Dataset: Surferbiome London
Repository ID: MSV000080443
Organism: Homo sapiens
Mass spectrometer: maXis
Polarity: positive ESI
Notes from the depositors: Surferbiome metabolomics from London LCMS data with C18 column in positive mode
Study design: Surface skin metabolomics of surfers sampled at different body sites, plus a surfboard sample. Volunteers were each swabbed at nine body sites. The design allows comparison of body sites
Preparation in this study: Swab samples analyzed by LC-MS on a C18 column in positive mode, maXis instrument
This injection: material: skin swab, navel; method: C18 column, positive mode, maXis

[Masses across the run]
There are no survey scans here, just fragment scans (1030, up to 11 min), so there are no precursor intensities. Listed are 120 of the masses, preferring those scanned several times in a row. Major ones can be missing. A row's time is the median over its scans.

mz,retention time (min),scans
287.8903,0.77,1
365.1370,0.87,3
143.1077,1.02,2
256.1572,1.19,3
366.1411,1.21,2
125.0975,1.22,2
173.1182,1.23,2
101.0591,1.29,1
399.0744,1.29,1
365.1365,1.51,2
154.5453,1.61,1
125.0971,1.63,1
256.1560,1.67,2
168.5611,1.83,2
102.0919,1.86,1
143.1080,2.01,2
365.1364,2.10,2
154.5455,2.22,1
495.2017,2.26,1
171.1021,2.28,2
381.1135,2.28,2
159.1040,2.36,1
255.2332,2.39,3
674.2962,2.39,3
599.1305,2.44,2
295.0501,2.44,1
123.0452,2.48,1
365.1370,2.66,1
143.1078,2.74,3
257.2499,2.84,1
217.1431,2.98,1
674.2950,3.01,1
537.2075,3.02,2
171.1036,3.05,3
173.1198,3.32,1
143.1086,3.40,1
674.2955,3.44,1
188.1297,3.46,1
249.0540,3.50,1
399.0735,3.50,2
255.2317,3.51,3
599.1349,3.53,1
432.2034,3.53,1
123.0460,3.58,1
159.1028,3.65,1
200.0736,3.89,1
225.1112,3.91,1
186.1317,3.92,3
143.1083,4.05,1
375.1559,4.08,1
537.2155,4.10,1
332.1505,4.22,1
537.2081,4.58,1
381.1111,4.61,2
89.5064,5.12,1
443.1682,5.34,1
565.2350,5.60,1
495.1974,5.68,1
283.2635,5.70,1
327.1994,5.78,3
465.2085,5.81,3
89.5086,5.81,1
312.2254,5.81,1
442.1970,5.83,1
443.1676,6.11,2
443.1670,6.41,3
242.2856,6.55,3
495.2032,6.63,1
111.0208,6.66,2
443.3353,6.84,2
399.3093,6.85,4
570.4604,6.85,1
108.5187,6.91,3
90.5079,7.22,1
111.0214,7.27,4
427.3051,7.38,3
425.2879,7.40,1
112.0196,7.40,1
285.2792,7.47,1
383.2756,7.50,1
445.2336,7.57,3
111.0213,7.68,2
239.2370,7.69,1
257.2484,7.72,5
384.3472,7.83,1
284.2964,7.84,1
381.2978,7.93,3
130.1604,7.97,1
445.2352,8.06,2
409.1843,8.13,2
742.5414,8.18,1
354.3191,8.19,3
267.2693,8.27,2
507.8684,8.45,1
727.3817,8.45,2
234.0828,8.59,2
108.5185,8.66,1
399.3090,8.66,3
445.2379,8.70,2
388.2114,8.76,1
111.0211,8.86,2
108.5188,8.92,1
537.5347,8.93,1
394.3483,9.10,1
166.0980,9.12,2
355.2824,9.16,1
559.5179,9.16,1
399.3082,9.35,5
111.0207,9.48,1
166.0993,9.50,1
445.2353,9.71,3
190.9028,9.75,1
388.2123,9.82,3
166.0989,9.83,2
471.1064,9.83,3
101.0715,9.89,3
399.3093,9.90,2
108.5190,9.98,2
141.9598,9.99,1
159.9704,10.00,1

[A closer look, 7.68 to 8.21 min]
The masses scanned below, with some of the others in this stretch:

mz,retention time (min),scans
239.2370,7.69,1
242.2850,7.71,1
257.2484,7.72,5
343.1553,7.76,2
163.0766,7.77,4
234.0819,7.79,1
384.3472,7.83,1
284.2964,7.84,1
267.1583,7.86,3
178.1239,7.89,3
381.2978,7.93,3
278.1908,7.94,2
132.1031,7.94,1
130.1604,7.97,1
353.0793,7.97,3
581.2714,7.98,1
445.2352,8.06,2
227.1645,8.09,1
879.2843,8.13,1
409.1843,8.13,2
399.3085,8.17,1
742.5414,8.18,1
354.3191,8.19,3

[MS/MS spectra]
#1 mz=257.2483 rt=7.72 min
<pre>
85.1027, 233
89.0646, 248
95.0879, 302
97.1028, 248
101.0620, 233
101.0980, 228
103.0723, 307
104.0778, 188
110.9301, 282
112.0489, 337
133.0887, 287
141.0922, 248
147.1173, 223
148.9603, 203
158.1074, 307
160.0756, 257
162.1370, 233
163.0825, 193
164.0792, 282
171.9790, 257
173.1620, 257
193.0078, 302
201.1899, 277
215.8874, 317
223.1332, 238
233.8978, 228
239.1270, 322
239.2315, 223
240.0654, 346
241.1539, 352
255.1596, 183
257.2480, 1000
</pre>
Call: Tentative composition C16H33O2+. Much of the strong signal is not assigned to this ion.

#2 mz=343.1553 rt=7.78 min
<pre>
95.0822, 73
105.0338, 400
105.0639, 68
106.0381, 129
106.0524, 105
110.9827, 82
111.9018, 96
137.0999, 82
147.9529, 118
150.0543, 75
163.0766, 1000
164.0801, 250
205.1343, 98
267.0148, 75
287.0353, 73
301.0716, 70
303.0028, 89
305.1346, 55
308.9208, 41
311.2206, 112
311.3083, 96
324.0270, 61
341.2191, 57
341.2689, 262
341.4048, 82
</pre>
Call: Ion formula C20H23O5+; adduct and structure open.

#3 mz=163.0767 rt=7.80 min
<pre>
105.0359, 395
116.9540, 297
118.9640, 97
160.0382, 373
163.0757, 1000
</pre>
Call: Tentative composition C10H11O2+. Possibly formed in the source.

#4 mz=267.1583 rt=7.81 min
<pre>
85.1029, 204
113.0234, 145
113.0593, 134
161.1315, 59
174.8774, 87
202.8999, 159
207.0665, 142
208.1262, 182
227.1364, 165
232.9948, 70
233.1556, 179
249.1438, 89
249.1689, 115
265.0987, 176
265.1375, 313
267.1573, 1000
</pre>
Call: Tentative composition C15H23O4+. This scan alone may not settle the call.

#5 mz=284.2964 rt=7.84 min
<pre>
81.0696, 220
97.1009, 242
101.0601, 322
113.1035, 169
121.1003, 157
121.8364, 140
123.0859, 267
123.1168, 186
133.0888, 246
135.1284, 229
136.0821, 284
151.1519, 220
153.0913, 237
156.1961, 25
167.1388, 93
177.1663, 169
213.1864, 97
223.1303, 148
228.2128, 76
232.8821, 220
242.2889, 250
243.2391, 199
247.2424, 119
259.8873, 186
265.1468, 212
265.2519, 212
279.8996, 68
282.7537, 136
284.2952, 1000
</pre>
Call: Tentative composition C18H38NO+. This scan alone may not settle the call. Much of the strong signal is not assigned to this ion.

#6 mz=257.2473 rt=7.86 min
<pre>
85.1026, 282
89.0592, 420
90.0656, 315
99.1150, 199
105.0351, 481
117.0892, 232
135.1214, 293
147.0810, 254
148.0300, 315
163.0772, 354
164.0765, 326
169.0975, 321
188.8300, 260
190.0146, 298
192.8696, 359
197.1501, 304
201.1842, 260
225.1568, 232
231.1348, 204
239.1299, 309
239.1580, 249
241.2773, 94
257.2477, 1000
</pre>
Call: Tentative composition C16H33O2+. Much of the strong signal is not assigned to this ion.

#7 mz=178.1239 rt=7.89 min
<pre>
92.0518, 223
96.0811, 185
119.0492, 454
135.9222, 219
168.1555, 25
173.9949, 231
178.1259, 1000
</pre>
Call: Losses from the precursor: C3H9N to 119.0492. Small ions: 96.0811 C6H10N+. No formula scored well. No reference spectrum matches.

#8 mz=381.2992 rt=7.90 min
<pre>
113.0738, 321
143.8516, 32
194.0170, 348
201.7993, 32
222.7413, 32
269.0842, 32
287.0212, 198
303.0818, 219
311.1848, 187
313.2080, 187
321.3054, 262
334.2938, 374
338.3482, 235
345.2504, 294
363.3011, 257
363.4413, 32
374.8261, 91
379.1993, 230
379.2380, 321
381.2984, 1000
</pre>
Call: Tentative composition C21H42NaO4+. This ion alone may not settle the call. Much of the strong signal is not assigned to this ion.

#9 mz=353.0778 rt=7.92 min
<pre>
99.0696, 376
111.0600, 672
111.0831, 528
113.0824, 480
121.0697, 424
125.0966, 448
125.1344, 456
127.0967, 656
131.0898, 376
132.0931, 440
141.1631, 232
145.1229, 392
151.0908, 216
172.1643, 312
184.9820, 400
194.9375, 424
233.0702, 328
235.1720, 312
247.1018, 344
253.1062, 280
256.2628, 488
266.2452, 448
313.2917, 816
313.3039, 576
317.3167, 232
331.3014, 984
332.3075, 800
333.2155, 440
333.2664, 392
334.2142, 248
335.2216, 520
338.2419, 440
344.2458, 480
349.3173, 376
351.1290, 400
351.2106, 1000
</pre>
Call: Small ions: 141.1631 C10H21+, 127.0967 C5H11N4+. No formula scored well. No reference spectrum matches.

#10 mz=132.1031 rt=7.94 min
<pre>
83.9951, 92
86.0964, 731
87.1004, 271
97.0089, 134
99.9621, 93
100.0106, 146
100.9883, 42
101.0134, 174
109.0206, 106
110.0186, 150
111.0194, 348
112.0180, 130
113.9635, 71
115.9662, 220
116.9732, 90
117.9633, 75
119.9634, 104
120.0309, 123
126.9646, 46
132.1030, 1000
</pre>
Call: Losses from the precursor: CH2O2 to 86.0964. Small ions: 86.0964 C5H12N+. Possible markers: 86.0964 (leucine or isoleucine immonium). No formula scored well. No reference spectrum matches.

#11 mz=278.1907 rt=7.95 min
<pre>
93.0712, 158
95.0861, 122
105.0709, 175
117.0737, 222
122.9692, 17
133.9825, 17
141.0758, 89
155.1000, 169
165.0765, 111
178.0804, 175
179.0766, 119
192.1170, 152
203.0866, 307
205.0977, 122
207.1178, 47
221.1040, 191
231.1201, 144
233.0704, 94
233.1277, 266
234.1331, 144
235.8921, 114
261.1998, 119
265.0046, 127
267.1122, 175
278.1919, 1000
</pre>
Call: Small ions: 95.0861 C7H11+. No formula scored well. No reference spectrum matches.

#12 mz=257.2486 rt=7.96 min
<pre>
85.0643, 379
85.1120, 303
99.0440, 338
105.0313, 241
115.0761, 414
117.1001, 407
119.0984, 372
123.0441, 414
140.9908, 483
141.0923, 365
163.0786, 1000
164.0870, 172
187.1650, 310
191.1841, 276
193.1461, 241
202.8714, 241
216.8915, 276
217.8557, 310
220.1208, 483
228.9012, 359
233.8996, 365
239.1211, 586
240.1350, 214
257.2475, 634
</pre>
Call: Tentative composition C16H33O2+. This scan alone may not settle the call. Much of the strong signal is not assigned to this ion.

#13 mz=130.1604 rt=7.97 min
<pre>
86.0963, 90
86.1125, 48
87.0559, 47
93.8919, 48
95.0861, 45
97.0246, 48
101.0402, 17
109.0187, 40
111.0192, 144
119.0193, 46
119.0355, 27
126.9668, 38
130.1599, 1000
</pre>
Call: Small ions: 86.0963 C5H12N+. Possible markers: 86.0963 (leucine or isoleucine immonium). No formula scored well. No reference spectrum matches.

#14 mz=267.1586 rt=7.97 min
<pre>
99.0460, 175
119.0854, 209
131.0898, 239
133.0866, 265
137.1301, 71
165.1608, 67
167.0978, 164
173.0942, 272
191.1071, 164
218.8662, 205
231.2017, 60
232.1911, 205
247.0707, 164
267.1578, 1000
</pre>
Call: Tentative composition C15H23O4+. This scan alone may not settle the call.

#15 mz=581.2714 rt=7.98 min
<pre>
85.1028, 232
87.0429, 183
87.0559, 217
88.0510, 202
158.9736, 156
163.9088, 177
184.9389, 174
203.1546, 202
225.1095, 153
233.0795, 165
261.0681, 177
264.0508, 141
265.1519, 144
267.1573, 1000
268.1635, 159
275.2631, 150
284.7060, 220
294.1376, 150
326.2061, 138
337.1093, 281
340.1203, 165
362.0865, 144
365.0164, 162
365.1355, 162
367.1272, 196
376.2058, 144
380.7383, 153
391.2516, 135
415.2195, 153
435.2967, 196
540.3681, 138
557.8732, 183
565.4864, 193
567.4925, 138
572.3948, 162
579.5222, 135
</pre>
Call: Small ions: 87.0559 C3H7N2O+, 87.0429 C4H7O2+. No formula scored well. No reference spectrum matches.

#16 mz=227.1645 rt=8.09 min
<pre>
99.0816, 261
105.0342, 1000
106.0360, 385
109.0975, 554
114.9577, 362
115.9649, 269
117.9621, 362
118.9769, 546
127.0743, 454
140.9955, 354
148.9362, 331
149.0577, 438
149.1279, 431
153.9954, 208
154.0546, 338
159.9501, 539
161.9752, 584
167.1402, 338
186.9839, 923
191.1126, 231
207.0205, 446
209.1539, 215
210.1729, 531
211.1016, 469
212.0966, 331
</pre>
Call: Tentative composition C13H23O3+. Much of the strong signal is not assigned to this ion.

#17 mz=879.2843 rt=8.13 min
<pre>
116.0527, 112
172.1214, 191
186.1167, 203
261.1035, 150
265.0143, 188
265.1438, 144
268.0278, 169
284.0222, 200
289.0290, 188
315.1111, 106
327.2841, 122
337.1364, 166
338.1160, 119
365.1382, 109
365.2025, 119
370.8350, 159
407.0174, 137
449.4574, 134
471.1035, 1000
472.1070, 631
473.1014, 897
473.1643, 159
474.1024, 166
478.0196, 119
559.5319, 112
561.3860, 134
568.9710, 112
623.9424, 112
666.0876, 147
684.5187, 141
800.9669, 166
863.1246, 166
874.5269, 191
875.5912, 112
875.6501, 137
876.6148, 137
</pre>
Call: Tentative composition C46H48NaO16+. Confidence 0.59.
Assigned peaks: m/z 265.0143 C6H10NaO10+; m/z 265.1438 C15H21O4+; m/z 473.1643 C21H29O12+

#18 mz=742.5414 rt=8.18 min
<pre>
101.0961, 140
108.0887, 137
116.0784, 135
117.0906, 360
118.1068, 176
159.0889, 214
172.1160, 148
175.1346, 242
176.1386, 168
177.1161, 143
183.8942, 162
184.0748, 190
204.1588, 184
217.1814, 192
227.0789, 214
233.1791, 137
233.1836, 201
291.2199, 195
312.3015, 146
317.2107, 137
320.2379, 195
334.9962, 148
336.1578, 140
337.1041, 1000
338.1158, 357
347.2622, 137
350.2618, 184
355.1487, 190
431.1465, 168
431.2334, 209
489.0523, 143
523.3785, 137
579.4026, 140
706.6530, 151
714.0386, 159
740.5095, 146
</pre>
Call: Small ions: 101.0961 C6H13O+. No formula scored well. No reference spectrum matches.

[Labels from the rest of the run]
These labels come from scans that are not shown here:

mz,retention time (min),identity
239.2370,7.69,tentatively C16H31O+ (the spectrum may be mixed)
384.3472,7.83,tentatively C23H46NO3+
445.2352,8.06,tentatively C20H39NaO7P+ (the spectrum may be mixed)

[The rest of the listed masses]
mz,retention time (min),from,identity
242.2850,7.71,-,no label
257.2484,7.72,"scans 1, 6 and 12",tentatively C16H33O2+ (the spectrum may be mixed)
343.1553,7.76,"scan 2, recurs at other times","probably C20H23O5+ (perhaps background, or a peak's tail)"
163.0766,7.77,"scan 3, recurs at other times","tentatively C10H11O2+ (perhaps background, or a peak's tail)"
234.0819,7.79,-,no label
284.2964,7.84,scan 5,tentatively C18H38NO+ (the spectrum may be mixed)
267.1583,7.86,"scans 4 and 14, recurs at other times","tentatively C15H23O4+ (perhaps background, or a peak's tail)"
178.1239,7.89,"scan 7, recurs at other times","no label (perhaps background, or a peak's tail)"
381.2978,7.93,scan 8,tentatively C21H42NaO4+ (the spectrum may be mixed)
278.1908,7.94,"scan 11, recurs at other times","no label (perhaps background, or a peak's tail)"
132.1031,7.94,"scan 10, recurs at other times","no label (perhaps background, or a peak's tail)"
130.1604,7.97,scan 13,no label
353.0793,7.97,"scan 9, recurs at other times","no label (perhaps background, or a peak's tail)"
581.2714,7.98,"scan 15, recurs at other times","no label (perhaps background, or a peak's tail)"
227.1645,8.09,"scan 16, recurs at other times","tentatively C13H23O3+ (the spectrum may be mixed) (perhaps background, or a peak's tail)"
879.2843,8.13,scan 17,tentatively C46H48NaO16+
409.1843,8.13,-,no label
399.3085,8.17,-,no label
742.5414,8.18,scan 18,no label
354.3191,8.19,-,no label